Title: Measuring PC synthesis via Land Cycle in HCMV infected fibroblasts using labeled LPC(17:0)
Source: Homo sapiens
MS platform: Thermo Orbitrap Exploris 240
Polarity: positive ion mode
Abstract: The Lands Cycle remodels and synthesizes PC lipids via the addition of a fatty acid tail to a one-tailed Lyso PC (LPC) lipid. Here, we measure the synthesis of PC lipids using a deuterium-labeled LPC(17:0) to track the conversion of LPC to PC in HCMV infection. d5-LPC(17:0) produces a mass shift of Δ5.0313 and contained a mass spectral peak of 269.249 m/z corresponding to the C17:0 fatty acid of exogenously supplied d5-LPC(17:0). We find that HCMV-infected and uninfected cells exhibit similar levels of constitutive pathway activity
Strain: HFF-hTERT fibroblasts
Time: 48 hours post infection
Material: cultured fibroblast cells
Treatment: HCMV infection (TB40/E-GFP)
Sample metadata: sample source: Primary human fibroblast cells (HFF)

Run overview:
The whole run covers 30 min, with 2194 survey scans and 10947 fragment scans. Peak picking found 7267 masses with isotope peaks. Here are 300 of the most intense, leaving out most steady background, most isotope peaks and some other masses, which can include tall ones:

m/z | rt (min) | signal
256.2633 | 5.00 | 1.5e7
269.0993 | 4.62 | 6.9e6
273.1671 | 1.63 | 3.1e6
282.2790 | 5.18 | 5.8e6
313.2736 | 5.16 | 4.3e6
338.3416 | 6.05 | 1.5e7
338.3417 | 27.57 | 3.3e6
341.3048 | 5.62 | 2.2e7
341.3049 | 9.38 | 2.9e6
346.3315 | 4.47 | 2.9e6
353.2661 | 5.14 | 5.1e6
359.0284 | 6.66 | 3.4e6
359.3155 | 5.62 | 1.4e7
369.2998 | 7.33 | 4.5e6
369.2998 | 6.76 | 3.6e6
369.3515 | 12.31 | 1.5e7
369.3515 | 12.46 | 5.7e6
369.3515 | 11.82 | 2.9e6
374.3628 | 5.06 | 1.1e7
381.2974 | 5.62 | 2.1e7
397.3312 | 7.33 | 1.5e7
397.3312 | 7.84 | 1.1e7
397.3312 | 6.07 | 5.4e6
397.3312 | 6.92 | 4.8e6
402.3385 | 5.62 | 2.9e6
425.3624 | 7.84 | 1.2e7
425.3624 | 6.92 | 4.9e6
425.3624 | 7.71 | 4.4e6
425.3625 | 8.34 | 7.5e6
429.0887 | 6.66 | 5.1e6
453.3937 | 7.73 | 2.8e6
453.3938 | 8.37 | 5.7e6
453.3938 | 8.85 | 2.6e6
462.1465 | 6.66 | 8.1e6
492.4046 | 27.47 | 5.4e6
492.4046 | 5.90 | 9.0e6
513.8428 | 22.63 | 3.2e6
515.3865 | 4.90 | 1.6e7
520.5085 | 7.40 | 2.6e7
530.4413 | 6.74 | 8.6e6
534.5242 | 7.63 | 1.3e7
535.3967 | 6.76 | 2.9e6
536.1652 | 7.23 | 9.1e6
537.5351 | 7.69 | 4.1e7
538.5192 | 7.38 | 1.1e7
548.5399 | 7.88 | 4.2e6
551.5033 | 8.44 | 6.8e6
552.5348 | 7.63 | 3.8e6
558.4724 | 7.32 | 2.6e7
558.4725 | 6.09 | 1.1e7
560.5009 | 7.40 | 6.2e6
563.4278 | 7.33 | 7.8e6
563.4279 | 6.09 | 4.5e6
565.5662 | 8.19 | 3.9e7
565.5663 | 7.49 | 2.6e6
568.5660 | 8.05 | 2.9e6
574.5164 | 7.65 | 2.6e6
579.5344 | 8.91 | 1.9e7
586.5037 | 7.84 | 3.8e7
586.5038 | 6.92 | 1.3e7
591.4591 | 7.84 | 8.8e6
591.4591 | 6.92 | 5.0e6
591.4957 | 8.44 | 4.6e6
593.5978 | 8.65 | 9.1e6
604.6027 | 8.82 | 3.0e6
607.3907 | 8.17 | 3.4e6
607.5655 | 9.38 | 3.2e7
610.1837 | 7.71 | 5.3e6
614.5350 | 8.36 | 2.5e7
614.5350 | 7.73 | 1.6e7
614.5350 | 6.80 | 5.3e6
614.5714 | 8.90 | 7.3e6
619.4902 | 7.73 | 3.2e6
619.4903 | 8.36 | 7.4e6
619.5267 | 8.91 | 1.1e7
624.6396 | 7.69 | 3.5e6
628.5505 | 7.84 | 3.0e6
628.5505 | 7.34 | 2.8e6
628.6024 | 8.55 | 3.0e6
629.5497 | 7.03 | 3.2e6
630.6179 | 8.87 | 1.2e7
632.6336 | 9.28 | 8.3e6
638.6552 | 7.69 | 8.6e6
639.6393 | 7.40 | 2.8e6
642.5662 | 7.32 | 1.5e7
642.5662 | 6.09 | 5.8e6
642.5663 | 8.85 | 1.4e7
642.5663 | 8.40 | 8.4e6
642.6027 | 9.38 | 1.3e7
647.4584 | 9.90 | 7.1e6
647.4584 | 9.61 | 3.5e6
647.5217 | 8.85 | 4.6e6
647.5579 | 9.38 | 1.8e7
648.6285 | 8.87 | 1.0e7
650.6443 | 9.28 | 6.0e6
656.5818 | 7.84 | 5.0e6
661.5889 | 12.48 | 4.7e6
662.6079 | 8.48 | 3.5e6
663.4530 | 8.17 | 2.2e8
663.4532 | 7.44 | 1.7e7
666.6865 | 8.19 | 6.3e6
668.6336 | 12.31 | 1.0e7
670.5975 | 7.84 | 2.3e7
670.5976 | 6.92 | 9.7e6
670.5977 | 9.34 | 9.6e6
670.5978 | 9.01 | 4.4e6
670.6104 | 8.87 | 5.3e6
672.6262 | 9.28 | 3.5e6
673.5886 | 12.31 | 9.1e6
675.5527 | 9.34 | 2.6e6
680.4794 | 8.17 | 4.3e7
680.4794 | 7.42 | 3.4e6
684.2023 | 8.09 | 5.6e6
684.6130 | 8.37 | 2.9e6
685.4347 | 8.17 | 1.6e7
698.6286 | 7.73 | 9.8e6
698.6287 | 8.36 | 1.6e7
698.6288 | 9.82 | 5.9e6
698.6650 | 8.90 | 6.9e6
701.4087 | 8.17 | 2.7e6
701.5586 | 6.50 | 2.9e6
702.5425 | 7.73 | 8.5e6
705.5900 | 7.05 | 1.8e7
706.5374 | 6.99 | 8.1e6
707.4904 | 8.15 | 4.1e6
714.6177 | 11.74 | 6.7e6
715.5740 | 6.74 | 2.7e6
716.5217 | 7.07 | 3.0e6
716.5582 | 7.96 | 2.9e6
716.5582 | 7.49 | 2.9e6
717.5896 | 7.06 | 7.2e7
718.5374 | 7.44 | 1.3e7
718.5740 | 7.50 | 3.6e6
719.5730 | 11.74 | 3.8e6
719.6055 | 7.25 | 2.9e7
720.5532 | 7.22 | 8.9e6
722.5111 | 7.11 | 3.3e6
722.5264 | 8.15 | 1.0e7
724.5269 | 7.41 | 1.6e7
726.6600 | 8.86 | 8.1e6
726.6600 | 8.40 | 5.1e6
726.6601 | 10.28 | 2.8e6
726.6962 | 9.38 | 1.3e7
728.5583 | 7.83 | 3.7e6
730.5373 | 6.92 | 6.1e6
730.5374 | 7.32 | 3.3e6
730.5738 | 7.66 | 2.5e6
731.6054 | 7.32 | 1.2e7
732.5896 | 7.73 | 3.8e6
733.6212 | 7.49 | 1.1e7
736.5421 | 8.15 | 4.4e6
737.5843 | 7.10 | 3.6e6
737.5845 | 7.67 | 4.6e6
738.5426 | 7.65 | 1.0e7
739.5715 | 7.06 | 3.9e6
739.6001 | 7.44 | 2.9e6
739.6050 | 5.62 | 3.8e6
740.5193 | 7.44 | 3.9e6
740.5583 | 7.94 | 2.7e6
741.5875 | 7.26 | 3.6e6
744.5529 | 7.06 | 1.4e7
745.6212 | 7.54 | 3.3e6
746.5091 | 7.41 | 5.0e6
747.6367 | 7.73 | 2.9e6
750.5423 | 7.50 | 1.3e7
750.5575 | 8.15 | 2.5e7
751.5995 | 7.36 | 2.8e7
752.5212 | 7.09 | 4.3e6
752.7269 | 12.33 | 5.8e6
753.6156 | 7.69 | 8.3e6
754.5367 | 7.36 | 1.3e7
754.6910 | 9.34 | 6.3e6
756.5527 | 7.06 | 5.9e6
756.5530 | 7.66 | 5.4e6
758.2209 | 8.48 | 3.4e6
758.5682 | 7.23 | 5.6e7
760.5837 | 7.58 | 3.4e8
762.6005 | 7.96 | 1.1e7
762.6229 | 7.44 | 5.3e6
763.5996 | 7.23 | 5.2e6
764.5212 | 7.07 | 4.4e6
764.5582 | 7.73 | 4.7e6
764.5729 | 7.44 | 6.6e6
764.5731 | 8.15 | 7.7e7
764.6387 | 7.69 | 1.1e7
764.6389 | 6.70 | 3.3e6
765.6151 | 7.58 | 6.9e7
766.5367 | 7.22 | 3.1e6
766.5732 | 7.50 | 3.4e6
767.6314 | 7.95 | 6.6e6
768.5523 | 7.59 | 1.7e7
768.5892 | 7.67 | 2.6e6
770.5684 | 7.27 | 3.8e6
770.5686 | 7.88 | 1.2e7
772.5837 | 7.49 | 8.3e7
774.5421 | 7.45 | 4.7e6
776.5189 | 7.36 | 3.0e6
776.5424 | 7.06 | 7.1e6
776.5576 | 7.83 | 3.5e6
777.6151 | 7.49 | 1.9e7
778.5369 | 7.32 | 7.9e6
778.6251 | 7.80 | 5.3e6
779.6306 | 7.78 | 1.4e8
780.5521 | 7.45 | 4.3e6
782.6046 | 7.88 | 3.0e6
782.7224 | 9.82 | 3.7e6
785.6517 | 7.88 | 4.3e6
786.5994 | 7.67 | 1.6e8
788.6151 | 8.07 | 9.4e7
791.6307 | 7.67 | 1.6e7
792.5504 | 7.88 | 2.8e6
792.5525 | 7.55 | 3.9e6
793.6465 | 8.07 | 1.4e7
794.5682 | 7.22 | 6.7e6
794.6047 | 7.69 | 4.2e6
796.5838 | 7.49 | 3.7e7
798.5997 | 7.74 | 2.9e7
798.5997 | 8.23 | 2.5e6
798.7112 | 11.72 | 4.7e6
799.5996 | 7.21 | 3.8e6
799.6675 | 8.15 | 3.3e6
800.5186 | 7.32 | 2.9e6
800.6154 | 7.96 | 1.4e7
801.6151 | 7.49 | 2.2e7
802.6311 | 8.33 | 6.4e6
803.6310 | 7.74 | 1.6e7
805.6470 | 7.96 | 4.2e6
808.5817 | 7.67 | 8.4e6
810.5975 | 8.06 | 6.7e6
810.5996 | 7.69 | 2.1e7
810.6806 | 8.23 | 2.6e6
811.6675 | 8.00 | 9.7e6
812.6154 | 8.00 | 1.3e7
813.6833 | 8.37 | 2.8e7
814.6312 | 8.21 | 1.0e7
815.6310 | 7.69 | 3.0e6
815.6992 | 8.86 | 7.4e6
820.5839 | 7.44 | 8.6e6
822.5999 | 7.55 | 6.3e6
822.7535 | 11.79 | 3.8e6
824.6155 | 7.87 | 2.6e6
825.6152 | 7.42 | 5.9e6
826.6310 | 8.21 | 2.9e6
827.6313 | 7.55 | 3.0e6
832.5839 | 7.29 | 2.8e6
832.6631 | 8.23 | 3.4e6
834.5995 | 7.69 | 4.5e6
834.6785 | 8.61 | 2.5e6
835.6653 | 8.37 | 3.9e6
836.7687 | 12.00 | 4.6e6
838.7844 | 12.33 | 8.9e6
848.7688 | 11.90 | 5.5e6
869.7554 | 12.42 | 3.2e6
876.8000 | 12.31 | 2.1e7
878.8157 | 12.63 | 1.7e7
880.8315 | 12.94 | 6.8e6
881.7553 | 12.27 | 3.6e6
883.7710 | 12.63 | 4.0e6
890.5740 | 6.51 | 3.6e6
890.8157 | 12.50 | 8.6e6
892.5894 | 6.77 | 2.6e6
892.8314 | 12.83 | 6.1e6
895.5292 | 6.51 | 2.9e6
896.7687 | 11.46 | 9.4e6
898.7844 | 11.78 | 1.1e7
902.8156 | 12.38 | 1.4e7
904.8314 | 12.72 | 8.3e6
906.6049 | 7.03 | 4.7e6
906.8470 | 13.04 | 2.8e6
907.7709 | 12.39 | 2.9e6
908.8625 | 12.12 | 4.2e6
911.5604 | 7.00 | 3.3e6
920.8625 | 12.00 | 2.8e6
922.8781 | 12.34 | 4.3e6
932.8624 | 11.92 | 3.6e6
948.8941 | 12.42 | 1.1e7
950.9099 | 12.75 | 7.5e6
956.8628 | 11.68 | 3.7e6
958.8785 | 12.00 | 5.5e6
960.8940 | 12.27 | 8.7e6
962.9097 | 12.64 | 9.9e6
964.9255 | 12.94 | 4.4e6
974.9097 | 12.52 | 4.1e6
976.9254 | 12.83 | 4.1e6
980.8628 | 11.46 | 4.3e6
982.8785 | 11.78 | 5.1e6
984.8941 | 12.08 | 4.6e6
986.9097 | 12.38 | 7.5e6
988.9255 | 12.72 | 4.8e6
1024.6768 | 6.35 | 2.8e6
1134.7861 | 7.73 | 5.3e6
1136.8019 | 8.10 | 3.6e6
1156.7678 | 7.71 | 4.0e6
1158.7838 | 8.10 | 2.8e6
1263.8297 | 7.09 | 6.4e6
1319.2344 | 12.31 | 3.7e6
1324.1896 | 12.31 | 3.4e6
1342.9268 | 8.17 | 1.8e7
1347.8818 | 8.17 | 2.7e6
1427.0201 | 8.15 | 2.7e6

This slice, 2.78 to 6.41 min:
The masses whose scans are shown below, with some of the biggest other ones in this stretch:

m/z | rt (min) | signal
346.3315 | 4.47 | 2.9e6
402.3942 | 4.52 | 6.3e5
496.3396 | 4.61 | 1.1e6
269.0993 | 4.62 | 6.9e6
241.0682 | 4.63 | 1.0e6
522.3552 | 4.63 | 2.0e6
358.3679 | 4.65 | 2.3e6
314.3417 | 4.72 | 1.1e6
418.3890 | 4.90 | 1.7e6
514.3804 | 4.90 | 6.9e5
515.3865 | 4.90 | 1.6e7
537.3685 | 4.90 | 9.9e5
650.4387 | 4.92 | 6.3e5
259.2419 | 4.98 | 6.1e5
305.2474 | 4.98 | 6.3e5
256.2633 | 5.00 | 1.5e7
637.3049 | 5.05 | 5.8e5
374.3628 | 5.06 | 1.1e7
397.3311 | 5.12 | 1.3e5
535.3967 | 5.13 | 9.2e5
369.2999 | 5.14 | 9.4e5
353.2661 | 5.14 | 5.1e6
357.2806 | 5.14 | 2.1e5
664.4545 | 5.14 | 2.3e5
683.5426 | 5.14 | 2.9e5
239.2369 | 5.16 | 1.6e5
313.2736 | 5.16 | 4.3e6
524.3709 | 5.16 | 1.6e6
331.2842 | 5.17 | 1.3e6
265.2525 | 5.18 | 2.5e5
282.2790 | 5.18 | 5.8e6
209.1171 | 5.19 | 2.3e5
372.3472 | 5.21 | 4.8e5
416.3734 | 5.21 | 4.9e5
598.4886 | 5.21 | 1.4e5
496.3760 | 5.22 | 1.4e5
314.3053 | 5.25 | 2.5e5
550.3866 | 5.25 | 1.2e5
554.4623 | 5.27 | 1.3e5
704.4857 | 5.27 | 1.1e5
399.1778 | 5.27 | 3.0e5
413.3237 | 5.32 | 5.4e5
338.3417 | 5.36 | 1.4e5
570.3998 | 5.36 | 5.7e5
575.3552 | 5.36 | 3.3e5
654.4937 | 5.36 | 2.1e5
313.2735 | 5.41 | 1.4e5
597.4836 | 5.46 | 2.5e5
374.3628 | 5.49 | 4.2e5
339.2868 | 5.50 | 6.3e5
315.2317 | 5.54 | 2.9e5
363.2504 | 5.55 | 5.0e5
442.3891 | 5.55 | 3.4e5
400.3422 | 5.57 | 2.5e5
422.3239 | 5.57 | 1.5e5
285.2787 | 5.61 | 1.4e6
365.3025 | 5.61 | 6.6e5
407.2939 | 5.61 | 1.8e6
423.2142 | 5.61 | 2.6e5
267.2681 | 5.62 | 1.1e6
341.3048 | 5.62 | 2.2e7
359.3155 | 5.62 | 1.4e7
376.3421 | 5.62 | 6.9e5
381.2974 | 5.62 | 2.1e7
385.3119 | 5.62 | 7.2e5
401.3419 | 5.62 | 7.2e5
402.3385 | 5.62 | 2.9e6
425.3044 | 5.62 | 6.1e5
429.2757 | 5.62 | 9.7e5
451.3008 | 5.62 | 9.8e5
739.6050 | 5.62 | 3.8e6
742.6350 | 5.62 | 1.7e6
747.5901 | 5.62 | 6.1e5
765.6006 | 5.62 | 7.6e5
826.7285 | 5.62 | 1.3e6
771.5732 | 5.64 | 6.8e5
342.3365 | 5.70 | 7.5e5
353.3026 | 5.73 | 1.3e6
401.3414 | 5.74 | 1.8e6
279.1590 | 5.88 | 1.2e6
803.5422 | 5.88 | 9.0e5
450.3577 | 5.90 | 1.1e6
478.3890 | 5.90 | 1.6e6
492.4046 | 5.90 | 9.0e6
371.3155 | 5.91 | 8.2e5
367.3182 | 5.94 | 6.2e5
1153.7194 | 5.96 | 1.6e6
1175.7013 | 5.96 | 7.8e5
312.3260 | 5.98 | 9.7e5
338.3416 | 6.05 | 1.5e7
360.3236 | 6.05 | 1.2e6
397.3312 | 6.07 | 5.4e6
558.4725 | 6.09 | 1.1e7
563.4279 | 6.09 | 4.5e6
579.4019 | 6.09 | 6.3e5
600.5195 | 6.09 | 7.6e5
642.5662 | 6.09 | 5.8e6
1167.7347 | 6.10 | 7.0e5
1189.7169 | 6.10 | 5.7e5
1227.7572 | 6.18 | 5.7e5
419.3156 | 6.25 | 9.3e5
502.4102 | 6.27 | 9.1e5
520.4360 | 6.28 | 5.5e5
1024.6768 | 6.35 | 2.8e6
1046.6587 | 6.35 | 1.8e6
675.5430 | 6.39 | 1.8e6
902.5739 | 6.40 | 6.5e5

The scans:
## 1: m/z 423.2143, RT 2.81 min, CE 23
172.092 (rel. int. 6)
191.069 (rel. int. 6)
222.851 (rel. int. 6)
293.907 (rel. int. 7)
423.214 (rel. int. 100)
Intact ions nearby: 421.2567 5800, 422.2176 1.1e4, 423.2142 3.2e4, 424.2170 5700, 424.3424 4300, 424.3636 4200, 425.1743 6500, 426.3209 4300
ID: Best ion formula, uncertain: C24H32NaO5+. Another ion of the same compound would help confirm this.

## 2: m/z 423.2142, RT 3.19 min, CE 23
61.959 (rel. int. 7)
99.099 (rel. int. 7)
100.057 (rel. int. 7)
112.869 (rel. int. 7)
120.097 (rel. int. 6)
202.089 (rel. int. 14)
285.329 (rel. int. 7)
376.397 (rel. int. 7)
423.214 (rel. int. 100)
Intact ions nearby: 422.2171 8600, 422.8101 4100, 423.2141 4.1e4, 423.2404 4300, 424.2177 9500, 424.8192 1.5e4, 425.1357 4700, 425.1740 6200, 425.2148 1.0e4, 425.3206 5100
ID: Best ion formula, uncertain: C24H32NaO5+. Another ion of the same compound would help confirm this.

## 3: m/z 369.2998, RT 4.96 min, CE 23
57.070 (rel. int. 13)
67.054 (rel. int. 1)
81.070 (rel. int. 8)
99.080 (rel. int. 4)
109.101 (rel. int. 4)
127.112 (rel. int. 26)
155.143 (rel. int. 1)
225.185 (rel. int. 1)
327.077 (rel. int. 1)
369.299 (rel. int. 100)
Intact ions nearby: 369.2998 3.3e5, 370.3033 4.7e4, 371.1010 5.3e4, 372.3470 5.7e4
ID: The ion is C22H41O4+. (p = 1.00).
Peaks: 369.299 precursor; 225.185 C14H25O2+; 155.143 C10H19O+; 127.112 C8H15O+; 109.101 C8H13+; 99.080 C6H11O+; 81.070 C6H9+; 57.070 C4H9+

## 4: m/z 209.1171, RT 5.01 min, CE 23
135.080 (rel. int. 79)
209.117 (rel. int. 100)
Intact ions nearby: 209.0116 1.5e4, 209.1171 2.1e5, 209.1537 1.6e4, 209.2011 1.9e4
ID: The ion is C12H17O3+. (p = 0.97).
Peaks: 209.117 precursor; 135.080 C9H11O+ (C3H6O2 lost)

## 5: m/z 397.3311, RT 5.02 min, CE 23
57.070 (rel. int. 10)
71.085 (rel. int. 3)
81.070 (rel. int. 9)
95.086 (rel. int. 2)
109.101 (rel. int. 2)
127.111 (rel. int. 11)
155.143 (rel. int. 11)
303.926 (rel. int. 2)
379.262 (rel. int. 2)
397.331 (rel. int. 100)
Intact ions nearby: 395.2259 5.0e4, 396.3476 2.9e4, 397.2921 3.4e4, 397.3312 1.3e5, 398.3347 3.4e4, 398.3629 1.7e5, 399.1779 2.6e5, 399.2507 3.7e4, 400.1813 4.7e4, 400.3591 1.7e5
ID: The ion is C24H45O4+. (p = 0.99).
Peaks: 397.331 precursor; 155.143 C10H19O+; 127.111 C8H15O+; 109.101 C8H13+; 95.086 C7H11+; 81.070 C6H9+; 71.085 C5H11+; 57.070 C4H9+
Possible structures for C24H46O5 [M+H-H2O]+ (probability): [2-(hydroxymethyl)-2-(octanoyloxymethyl)butyl] decanoate, CCCCCCCCCC(=O)OCC(CC)(CO)COC(=O)CCCCCCC: 18%; not listed: 82%

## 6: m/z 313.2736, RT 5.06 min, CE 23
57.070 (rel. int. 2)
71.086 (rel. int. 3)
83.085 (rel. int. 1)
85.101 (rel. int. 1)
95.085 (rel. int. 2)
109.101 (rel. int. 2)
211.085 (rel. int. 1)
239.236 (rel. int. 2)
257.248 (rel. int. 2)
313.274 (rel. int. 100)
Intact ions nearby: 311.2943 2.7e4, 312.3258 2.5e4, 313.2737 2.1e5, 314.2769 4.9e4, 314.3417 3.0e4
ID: The ion is C19H37O3+. (p = 1.00).
Peaks: 313.274 precursor; 257.248 C16H33O2+ (C3H4O lost); 239.236 C16H31O+ (C3H6O2 lost); 109.101 C8H13+; 95.085 C7H11+; 85.101 C6H13+; 83.085 C6H11+; 71.086 C5H11+; 57.070 C4H9+

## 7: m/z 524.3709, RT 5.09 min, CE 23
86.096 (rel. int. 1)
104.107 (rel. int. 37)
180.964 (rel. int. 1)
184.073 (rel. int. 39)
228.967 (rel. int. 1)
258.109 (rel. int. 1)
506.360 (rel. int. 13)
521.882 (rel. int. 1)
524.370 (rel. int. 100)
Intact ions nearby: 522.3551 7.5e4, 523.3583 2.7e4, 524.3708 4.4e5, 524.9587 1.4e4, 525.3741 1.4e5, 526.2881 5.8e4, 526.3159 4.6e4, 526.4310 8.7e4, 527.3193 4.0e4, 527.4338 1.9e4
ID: Level 3: LPC 18:0 | C26H54NO7P | [M+H]+.
Peaks: 524.370 precursor; 506.360 C26H53NO6P+ (H2O lost); 184.073 C5H15NO4P+; 104.107 C5H14NO+

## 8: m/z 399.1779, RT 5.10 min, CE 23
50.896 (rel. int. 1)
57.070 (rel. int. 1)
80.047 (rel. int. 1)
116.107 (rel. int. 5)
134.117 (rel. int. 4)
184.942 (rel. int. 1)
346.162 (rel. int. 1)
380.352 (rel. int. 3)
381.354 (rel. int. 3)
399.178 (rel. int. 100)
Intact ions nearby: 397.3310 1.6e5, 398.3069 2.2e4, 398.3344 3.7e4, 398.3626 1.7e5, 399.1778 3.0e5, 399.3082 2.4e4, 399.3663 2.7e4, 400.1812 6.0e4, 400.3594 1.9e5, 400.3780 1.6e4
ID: Not annotated.

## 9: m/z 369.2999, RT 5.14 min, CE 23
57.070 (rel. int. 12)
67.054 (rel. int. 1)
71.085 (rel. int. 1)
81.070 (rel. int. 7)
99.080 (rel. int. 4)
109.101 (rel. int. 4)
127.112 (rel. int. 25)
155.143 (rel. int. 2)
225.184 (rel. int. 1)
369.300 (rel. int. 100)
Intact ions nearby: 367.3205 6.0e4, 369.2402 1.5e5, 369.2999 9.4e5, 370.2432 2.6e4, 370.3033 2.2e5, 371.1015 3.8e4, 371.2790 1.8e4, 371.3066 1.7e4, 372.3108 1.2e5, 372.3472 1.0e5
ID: The ion is C22H41O4+. (p = 1.00).
Peaks: 369.300 precursor; 225.184 C14H25O2+; 155.143 C10H19O+; 127.112 C8H15O+; 109.101 C8H13+; 99.080 C6H11O+; 81.070 C6H9+; 71.085 C5H11+; 57.070 C4H9+

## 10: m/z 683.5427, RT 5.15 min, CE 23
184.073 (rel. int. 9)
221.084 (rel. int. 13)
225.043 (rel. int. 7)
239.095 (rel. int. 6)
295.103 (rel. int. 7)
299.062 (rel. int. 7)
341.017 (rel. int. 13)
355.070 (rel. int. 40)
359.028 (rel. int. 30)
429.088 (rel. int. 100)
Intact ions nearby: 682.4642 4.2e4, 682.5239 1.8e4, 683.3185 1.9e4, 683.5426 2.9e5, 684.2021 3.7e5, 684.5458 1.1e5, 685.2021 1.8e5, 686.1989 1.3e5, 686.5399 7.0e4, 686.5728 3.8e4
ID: Likely siloxane background ion. (p = 0.95) The spectrum may be mixed.

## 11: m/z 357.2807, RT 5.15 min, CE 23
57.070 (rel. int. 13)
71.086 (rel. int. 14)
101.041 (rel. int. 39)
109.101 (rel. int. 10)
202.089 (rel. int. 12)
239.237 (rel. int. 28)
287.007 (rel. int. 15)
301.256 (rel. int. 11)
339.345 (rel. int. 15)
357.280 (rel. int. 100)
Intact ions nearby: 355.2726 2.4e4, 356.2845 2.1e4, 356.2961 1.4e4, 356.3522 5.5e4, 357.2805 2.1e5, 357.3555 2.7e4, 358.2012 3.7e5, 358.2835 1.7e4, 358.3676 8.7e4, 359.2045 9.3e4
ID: Unknown.

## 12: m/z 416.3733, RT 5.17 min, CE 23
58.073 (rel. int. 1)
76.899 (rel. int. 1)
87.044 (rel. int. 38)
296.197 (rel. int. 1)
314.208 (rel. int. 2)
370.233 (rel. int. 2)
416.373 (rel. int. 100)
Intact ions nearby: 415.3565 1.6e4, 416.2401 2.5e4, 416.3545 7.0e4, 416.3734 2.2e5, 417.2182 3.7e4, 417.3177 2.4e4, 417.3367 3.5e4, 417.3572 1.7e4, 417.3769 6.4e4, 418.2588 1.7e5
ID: Best ion formula, uncertain: C24H50NO4+. (p = 0.75).
Peaks: 416.373 precursor; 87.044 C4H7O2+
Possible structures for C24H46O4 [M+NH4]+ (probability): Dilauroyl peroxide, CCCCCCCCCCCC(=O)OOC(=O)CCCCCCCCCCC: 11%; not listed: 89%

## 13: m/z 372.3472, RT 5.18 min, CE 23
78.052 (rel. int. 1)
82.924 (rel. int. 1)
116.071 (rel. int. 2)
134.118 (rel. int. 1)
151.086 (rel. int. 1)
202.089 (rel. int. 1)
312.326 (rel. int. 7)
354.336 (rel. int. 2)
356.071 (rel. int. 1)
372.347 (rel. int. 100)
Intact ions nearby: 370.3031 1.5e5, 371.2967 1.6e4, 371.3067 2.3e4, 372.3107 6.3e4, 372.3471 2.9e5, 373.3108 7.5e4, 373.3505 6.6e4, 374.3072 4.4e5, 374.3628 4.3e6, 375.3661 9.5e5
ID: Likely formula C22H45NO3 ([M+H]+, ion C22H46NO3+). (p = 0.87).
Peaks: 372.347 precursor; 354.336 C22H44NO2+ (H2O lost); 312.326 C20H42NO+ (C2H4O2 lost); 134.118 C6H16NO2+; 116.071 C5H10NO2+

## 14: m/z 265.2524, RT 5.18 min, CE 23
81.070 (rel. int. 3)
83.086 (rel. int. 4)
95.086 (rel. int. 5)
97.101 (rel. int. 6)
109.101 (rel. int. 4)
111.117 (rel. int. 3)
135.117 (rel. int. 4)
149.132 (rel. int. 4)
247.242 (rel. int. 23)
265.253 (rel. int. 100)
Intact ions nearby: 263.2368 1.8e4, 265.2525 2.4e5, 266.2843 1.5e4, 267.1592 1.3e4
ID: The ion is C18H33O+. (p = 1.00).
Peaks: 265.253 precursor; 247.242 C18H31+ (H2O lost); 149.132 C11H17+; 135.117 C10H15+; 111.117 C8H15+; 109.101 C8H13+; 97.101 C7H13+; 95.086 C7H11+; 83.086 C6H11+; 81.070 C6H9+

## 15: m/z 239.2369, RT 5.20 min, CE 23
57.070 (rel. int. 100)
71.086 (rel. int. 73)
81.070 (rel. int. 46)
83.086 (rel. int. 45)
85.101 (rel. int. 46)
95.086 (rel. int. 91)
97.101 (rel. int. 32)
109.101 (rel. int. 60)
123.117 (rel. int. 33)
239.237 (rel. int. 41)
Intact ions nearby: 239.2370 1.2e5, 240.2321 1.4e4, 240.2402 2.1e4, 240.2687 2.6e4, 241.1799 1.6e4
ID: Elutes with scan 6, which has this ion among its fragments, so it may be a piece broken off in the ion source. Going by this scan only: The ion is C16H31O+. (p = 1.00).
Peaks: 239.237 precursor; 123.117 C9H15+; 109.101 C8H13+; 97.101 C7H13+; 95.086 C7H11+; 85.101 C6H13+; 83.086 C6H11+; 81.070 C6H9+; 71.086 C5H11+; 57.070 C4H9+

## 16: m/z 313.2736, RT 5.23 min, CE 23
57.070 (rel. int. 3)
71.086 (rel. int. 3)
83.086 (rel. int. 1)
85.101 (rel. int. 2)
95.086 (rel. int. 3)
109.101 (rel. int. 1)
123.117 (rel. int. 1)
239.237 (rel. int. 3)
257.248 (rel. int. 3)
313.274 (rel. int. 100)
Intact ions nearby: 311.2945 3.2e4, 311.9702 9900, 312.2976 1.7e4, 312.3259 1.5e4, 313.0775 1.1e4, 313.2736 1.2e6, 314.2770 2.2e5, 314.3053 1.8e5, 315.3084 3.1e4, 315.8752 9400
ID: Lipid MG 16:0 (C19H38O4, [M+H-H2O]+); chains and positions are not fixed. (p = 0.90).
Peaks: 313.274 precursor; 257.248 C16H33O2+ (C3H4O lost); 239.237 C16H31O+ (C3H6O2 lost); 123.117 C9H15+; 109.101 C8H13+; 95.086 C7H11+; 85.101 C6H13+; 83.086 C6H11+; 71.086 C5H11+; 57.070 C4H9+

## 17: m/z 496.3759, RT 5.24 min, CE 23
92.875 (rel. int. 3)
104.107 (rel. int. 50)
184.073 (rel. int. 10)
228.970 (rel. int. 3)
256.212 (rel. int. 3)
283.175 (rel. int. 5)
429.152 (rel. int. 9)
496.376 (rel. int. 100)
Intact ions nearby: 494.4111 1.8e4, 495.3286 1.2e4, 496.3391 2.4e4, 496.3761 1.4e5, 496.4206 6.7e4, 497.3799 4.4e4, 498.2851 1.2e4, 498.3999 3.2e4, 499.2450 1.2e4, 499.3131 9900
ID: Likely formula C25H54NO6P ([M+H]+, ion C25H55NO6P+). (p = 0.94).
Peaks: 496.376 precursor; 184.073 C5H15NO4P+; 104.107 C5H14NO+
Possible structures for C25H54NO6P [M+H]+ (probability): 1-O-Hexadecyl-2-O-methyl-rac-glycero-3-phosphocholine, CCCCCCCCCCCCCCCCOCC(COP(=O)([O-])OCC[N+](C)(C)C)OC: 10%; 1-O-hexadecyl-2-C-methyl-3-phosphatidylcholine, CCCCCCCCCCCCCCCCOCC(C)(O)COP(=O)([O-])OCC[N+](C)(C)C: 6%; not listed: 84%

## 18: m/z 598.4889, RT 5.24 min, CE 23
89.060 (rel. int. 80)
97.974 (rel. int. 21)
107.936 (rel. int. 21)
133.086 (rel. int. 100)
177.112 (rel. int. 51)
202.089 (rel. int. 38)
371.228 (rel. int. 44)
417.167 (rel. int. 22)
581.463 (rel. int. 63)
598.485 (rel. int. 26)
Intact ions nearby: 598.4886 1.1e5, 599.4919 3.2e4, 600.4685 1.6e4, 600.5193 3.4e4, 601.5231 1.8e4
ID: Best ion formula, uncertain: C31H68NO9+. A better scan would help confirm this. (p = 0.72).
Peaks: 598.485 precursor; 581.463 C31H65O9+ (NH3 lost); 371.228 C16H35O9+
Possible structures for C31H64O9 [M+NH4]+ (probability): CCCCCCCCCCCCCCCOCCOCCOCCOCCOCCOCCOCCOCCO: 17%; not listed: 83%

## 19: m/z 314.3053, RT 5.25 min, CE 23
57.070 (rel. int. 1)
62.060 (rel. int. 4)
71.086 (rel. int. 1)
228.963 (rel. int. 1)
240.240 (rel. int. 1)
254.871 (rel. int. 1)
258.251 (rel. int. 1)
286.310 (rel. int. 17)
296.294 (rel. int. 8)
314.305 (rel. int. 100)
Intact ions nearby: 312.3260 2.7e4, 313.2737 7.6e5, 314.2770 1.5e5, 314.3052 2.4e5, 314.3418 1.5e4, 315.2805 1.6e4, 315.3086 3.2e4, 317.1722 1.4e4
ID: Likely formula C19H39NO2 ([M+H]+, ion C19H40NO2+). (p = 0.79).
Peaks: 314.305 precursor; 296.294 C19H38NO+ (H2O lost); 286.310 C18H40NO+ (CO lost); 71.086 C5H11+; 62.060 C2H8NO+; 57.070 C4H9+

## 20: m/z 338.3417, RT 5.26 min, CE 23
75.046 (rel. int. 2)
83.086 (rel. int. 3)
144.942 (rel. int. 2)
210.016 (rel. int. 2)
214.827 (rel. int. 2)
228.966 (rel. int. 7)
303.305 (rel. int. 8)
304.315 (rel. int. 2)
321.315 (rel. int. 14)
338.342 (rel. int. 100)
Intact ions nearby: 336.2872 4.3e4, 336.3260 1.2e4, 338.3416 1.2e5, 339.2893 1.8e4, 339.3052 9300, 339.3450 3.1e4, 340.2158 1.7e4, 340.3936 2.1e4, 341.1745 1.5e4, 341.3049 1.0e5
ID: The ion is C22H44NO+. (p = 0.99).
Peaks: 338.342 precursor; 321.315 C22H41O+ (NH3 lost); 303.305 C22H39+ (H2O + NH3 lost); 83.086 C6H11+

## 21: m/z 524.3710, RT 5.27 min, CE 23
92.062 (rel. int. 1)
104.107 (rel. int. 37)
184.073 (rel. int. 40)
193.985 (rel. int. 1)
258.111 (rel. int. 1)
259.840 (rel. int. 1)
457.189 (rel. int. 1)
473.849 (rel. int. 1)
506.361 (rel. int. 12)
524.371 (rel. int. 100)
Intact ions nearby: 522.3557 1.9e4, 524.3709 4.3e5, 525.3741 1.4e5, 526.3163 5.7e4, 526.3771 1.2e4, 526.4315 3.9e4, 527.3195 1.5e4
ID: LPC 18:0, C26H54NO7P, [M+H]+; lysophosphatidylcholine by its class-specific fragments.
Peaks: 524.371 precursor; 506.361 C26H53NO6P+ (H2O lost); 184.073 C5H15NO4P+; 104.107 C5H14NO+

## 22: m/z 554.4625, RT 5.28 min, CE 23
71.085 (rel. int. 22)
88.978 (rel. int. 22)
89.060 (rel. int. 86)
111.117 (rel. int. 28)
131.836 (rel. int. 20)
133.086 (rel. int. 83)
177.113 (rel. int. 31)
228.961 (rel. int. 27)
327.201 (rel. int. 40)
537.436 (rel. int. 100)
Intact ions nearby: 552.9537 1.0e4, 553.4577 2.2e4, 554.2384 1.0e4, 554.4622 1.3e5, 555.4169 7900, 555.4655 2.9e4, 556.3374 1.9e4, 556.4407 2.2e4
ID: Likely formula C29H60O8 ([M+NH4]+, ion C29H64NO8+). (p = 0.94).
Peaks: 537.436 C29H61O8+ (NH3 lost); 327.201 C14H31O8+; 111.117 C8H15+; 71.085 C5H11+
Possible structures for C29H60O8 [M+NH4]+ (probability): CCCCCCCCCCCCCCCOCCOCCOCCOCCOCCOCCOCCO: 51%; CC(C)CCCC(C)CCCC(C)CCOCCOCCOCCOCCOCCOCCOCCO: 5%; not listed: 44%

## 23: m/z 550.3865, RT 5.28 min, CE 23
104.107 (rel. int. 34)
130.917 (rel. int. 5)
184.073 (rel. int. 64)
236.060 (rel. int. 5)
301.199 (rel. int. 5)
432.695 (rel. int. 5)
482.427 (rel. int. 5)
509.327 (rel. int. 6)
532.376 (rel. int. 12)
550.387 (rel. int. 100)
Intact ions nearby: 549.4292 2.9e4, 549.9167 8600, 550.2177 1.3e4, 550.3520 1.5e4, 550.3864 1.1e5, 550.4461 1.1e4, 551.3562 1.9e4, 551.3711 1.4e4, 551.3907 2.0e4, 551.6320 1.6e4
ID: Level 3: LPC 20:1 | C28H56NO7P | [M+H]+.
Peaks: 550.387 precursor; 532.376 C28H55NO6P+ (H2O lost); 184.073 C5H15NO4P+; 104.107 C5H14NO+

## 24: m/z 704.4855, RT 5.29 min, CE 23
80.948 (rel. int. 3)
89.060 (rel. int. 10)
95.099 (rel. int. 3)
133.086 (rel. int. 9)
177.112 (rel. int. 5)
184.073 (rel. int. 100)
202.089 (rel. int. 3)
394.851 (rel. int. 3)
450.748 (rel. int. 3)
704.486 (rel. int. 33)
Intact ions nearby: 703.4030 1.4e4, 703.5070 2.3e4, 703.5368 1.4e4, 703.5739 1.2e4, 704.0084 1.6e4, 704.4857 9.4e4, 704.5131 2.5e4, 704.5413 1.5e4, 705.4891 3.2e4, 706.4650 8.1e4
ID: Best ion formula, uncertain: C37H71NO9P+. A better scan would help confirm this. (p = 0.72).
Peaks: 704.486 precursor; 184.073 C5H15NO4P+

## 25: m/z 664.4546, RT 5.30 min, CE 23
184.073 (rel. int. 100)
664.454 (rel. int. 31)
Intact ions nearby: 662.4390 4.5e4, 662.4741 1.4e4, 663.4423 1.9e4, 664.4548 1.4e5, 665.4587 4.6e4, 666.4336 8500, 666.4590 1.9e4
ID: Likely formula C34H66NO9P ([M+H]+, ion C34H67NO9P+). A better scan would help confirm this. (p = 0.71).
Peaks: 664.454 precursor; 184.073 C5H15NO4P+

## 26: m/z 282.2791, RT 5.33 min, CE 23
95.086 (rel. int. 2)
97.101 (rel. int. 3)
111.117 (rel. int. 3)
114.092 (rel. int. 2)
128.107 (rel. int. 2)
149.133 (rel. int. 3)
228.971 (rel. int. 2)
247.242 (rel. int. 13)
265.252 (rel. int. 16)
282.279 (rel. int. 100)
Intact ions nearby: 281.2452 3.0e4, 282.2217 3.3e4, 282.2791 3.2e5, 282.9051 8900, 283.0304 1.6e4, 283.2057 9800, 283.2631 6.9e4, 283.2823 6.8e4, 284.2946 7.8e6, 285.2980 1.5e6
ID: Tentatively the lipid FA 18:1 amide (C18H35NO, [M+H]+). A better scan would help confirm this. (p = 0.51).
Peaks: 282.279 precursor; 265.252 C18H33O+ (NH3 lost); 247.242 C18H31+ (H2O + NH3 lost); 149.133 C11H17+; 128.107 C7H14NO+; 114.092 C6H12NO+; 111.117 C8H15+; 97.101 C7H13+; 95.086 C7H11+

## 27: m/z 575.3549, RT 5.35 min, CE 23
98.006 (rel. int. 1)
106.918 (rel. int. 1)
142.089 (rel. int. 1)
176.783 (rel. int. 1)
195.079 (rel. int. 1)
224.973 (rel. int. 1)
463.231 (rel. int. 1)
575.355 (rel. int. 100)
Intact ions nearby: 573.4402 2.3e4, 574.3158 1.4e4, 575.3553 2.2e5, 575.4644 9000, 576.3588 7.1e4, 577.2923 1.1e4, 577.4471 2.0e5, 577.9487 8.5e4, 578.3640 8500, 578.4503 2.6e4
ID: Best ion formula, uncertain: C31H52NaO8+.

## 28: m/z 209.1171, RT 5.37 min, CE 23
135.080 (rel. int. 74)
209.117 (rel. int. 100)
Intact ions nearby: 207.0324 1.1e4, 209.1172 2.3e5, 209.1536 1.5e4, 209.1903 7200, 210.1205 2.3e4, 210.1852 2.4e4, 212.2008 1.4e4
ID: The ion is C12H17O3+. (p = 0.99).
Peaks: 209.117 precursor; 135.080 C9H11O+ (C3H6O2 lost)

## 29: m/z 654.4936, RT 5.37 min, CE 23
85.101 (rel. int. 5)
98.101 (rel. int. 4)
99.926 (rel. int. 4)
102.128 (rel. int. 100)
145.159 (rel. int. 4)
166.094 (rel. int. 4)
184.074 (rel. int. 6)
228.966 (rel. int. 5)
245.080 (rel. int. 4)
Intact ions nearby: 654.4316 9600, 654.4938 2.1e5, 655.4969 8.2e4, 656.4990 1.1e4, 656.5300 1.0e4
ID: Best ion formula, uncertain: C37H68NO8+. A better scan would help confirm this. (p = 0.77).
Peaks: 245.080 C14H13O4+; 145.159 C9H21O+; 102.128 C6H16N+; 85.101 C6H13+

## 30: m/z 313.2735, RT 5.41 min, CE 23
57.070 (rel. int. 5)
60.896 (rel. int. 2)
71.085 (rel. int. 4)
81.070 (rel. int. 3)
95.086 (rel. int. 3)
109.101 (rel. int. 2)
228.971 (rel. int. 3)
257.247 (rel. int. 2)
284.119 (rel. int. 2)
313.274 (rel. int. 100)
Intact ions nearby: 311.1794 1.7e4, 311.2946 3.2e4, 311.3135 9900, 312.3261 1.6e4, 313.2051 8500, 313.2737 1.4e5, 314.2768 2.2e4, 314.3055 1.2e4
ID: The ion is C19H37O3+. (p = 0.98).
Peaks: 313.274 precursor; 257.247 C16H33O2+ (C3H4O lost); 109.101 C8H13+; 95.086 C7H11+; 81.070 C6H9+; 71.085 C5H11+; 57.070 C4H9+

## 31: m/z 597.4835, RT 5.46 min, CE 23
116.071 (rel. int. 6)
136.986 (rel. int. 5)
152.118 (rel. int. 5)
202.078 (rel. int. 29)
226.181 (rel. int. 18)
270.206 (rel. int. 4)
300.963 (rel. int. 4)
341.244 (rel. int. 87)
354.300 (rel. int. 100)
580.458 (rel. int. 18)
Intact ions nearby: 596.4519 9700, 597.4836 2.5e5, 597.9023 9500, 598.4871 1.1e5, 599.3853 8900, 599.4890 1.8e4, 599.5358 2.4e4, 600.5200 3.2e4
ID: Level 4: C34H61NO6 | [M+NH4]+.
Peaks: 580.458 C34H62NO6+ (NH3 lost); 354.300 C21H40NO3+; 341.244 C18H33N2O4+; 270.206 C15H28NO3+; 226.181 C13H24NO2+; 202.078 C16H10+•; 116.071 C5H10NO2+

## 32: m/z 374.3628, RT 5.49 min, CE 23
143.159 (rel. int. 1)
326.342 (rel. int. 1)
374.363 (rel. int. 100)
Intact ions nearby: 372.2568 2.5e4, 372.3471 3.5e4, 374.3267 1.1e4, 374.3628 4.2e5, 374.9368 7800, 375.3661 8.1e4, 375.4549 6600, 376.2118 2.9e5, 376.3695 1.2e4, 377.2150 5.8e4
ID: Best ion formula, uncertain: C22H48NO3+. A better scan would help confirm this. (p = 0.74).
Peaks: 374.363 precursor; 326.342 C21H44NO+ (CH4O2 lost)

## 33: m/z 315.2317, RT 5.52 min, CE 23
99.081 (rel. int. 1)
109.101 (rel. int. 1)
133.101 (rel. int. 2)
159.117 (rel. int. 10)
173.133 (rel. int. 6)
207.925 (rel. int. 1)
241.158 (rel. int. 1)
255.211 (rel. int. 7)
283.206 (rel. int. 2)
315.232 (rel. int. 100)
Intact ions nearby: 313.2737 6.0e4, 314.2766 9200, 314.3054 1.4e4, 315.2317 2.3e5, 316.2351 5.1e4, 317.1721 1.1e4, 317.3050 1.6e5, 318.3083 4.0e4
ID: Likely formula C21H30O2 ([M+H]+, ion C21H31O2+). (p = 0.94).
Peaks: 315.232 precursor; 283.206 C20H27O+ (CH4O lost); 255.211 C19H27+ (C2H4O2 lost); 241.158 C17H21O+ (C4H10O lost); 173.133 C13H17+; 159.117 C12H15+; 133.101 C10H13+; 109.101 C8H13+; 99.081 C6H11O+
Possible structures for C21H30O2 [M+H]+ (probability): Methyl dehydroabietate, COC(=O)C1(C)CCCC2(C)c3ccc(C(C)C)cc3CCC12: 49%; Cc1c(C(C)C)ccc2c1CCC1C(C)(C(=O)O)CCCC21C: 6%; not listed: 45%

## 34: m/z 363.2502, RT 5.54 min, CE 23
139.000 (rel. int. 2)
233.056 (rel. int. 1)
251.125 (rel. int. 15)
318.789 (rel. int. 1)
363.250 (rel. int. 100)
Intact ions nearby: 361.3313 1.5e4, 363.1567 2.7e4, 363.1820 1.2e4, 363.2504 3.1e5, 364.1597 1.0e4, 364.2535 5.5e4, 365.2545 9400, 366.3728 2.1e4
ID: The ion is C20H36NaO4+. (p = 1.00).
Peaks: 363.250 precursor; 251.125 C12H20NaO4+; 139.000 C4H4NaO4+
Possible structures for C20H36O4 [M+Na]+ (probability): Bis(2-ethylhexyl), CCCCC(CC)COC(=O)C=CC(=O)OCC(CC)CCCC: 21%; not listed: 79%

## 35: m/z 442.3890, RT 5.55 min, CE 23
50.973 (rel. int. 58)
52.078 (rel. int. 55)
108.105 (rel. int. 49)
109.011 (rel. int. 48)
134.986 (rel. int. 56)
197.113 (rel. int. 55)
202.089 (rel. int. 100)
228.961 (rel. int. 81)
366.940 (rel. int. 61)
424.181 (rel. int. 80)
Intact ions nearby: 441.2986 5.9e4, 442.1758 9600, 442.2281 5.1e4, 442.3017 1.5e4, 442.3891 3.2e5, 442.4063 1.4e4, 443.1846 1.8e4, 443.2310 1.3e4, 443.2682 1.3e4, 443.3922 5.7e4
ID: Best ion formula, uncertain: C26H52NO4+.

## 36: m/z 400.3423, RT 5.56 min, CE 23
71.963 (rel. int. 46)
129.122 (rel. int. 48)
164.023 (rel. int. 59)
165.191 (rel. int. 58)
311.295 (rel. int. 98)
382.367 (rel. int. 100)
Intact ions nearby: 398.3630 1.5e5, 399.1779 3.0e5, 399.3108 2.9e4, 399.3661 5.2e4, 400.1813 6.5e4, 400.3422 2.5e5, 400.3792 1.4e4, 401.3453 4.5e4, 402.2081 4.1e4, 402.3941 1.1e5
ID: Best ion formula, uncertain: C23H46NO4+.

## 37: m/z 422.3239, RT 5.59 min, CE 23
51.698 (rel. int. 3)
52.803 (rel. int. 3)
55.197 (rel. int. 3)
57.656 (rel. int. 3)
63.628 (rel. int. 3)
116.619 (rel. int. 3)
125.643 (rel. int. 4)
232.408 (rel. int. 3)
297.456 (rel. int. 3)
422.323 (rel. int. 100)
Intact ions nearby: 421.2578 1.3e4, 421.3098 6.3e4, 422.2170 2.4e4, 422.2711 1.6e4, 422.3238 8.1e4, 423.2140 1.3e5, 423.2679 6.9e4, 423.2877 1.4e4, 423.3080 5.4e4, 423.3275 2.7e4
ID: Best ion formula, uncertain: C23H45NNaO4+. Another ion of the same compound would help confirm this.

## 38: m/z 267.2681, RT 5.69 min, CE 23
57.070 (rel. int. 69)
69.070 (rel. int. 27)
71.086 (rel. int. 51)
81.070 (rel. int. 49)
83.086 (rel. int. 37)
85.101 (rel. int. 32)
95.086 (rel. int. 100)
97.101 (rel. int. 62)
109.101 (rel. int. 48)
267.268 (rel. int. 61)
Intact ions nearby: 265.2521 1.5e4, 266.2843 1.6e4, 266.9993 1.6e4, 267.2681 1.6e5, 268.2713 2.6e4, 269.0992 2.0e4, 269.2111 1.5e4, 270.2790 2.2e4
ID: The ion is C18H35O+. (p = 1.00).
Peaks: 267.268 precursor; 109.101 C8H13+; 97.101 C7H13+; 95.086 C7H11+; 85.101 C6H13+; 83.086 C6H11+; 81.070 C6H9+; 71.086 C5H11+; 69.070 C5H9+; 57.070 C4H9+

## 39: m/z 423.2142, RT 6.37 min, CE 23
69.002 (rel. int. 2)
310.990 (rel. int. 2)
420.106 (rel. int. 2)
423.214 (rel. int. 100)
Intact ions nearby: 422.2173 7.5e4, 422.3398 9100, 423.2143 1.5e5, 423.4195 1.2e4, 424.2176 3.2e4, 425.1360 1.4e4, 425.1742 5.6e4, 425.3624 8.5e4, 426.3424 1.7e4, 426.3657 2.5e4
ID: Best ion formula, uncertain: C24H32NaO5+. Another ion of the same compound would help confirm this.

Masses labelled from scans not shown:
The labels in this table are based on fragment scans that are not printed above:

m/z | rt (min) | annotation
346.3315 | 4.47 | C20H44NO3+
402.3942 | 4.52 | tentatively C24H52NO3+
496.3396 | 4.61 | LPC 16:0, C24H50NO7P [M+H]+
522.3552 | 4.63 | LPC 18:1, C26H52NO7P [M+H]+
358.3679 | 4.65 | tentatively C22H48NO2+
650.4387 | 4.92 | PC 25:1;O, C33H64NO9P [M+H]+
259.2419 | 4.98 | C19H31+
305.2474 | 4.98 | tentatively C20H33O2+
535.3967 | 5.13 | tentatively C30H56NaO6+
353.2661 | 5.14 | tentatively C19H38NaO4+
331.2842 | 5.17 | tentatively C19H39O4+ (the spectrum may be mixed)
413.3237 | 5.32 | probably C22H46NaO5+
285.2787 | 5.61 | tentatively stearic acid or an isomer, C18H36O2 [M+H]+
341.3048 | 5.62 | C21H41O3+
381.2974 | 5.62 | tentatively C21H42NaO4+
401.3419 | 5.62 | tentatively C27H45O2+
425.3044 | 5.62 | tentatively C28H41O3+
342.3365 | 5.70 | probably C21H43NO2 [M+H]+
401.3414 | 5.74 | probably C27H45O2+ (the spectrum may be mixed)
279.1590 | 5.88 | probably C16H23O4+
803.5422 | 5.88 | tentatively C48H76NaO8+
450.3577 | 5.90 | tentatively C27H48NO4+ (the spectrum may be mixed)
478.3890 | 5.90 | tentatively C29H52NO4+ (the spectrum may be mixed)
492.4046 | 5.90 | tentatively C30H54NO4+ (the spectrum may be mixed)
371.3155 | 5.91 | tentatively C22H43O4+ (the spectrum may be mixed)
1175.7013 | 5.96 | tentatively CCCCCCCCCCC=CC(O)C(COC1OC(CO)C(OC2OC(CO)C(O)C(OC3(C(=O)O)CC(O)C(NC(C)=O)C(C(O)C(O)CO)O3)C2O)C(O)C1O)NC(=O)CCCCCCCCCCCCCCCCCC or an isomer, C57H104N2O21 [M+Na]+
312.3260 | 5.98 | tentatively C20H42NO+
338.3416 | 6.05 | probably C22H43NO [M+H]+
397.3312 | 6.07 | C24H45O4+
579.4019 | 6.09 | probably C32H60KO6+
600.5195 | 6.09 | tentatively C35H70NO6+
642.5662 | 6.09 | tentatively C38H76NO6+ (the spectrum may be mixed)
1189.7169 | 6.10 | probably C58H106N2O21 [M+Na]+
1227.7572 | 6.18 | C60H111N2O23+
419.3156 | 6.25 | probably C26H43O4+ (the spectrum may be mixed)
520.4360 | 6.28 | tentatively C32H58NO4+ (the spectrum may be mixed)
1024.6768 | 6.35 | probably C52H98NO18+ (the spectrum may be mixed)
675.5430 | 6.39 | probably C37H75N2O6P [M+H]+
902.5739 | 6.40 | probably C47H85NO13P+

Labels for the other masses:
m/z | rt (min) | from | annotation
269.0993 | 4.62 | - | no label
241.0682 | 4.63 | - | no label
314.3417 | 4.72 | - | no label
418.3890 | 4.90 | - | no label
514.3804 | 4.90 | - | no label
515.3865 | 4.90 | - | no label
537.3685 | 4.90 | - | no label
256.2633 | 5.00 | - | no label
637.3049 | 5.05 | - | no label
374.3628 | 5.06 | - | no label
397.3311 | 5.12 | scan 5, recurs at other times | C24H45O4+ (perhaps background, or a peak's tail)
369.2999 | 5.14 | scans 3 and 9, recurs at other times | C22H41O4+ (perhaps background, or a peak's tail)
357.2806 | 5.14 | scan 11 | no label
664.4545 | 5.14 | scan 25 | probably C34H66NO9P [M+H]+
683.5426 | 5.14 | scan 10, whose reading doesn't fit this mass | no label
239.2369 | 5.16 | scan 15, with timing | C16H31O+, probably an in-source fragment of the molecule that gives 313.2736 (MG 16:0)
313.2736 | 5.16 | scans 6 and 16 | MG 16:0, C19H38O4 [M+H-H2O]+
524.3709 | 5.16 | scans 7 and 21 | LPC 18:0, C26H54NO7P [M+H]+
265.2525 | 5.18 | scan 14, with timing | probably [M+H-NH3]+ of the molecule that gives 282.2790 (tentatively FA 18:1 amide), usually a lab contaminant
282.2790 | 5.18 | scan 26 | tentatively FA 18:1 amide, C18H35NO [M+H]+, usually a lab contaminant
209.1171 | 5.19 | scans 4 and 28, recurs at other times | C12H17O3+ (perhaps background, or a peak's tail)
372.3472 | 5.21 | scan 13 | probably C22H45NO3 [M+H]+
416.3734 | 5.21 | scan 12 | tentatively C24H50NO4+
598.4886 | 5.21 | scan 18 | tentatively C31H68NO9+
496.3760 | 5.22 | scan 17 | probably C25H54NO6P [M+H]+
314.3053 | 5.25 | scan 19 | probably C19H39NO2 [M+H]+
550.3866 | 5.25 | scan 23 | LPC 20:1, C28H56NO7P [M+H]+
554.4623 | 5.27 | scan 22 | probably C29H60O8 [M+NH4]+
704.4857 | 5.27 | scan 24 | tentatively C37H71NO9P+
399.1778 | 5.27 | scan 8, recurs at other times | no label (perhaps background, or a peak's tail)
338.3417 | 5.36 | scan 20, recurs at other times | C22H44NO+ (perhaps background, or a peak's tail)
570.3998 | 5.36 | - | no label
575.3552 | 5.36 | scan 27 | tentatively C31H52NaO8+
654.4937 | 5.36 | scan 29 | tentatively C37H68NO8+
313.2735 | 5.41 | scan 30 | C19H37O3+
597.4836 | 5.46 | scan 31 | probably C34H61NO6 [M+NH4]+
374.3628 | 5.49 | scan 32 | tentatively C22H48NO3+
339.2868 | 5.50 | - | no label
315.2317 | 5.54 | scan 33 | probably C21H30O2 [M+H]+
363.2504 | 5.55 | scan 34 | C20H36NaO4+
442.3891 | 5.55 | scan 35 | tentatively C26H52NO4+
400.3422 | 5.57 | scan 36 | tentatively C23H46NO4+
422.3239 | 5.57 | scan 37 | tentatively C23H45NNaO4+
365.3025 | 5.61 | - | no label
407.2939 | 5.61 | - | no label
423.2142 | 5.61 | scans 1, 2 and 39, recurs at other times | tentatively C24H32NaO5+ (perhaps background, or a peak's tail)
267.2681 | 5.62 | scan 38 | C18H35O+
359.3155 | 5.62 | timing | probably [M+H]+ of the molecule that gives 381.2974 (tentatively C21H42O4)
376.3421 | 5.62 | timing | probably [M+NH4]+ of the molecule that gives 381.2974 (tentatively C21H42O4)
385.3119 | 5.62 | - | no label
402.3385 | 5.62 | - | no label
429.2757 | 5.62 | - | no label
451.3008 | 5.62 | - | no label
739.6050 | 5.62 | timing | probably [2M+Na]+ of the molecule that gives 381.2974 (tentatively C21H42O4)
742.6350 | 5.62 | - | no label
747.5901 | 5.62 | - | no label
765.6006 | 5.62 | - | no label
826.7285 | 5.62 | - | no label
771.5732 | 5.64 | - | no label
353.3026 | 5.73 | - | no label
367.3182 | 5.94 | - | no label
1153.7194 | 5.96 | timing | probably [M+H]+ of the molecule that gives 1175.7013 (C57H104N2O21)
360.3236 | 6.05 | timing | probably [M+Na]+ of the molecule that gives 338.3416 (C22H43NO)
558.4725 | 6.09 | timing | probably [M+NH4]+ of the molecule that gives 579.4019 (C32H60O6)
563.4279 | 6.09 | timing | probably [M+Na]+ of the molecule that gives 579.4019 (C32H60O6)
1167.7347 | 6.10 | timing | probably [M+H]+ of the molecule that gives 1189.7169 (C58H106N2O21)
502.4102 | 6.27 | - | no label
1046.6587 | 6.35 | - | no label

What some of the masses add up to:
- At 5.16 min, 2 masses probably come from one molecule, MG 16:0 (C19H38O4): 313.2736 [M+H-H2O]+ and 239.2369 fragment.
- At 5.18 min, 2 masses probably come from one molecule, tentatively FA 18:1 amide (C18H35NO), usually a lab contaminant: 282.2790 [M+H]+ and 265.2525 [M+H-NH3]+.
- At 5.62 min, 4 masses probably come from one molecule, C21H42O4: 381.2974 [M+Na]+, 359.3155 [M+H]+, 376.3421 [M+NH4]+ and 739.6050 [2M+Na]+.
- At 5.96 min, 2 masses probably come from one molecule, tentatively CCCCCCCCCCC=CC(O)C(COC1OC(CO)C(OC2OC(CO)C(O)C(OC3(C(=O)O)CC(O)C(NC(C)=O)C(C(O)C(O)CO)O3)C2O)C(O)C1O)NC(=O)CCCCCCCCCCCCCCCCCC or an isomer (C57H104N2O21): 1175.7013 [M+Na]+ and 1153.7194 [M+H]+.
- At 6.05 min, 2 masses probably come from one molecule, C22H43NO: 338.3416 [M+H]+ and 360.3236 [M+Na]+.
- At 6.09 min, 3 masses probably come from one molecule, C32H60O6: 579.4019 [M+K]+, 563.4279 [M+Na]+ and 558.4725 [M+NH4]+.
- At 6.10 min, 2 masses probably come from one molecule, C58H106N2O21: 1189.7169 [M+Na]+ and 1167.7347 [M+H]+.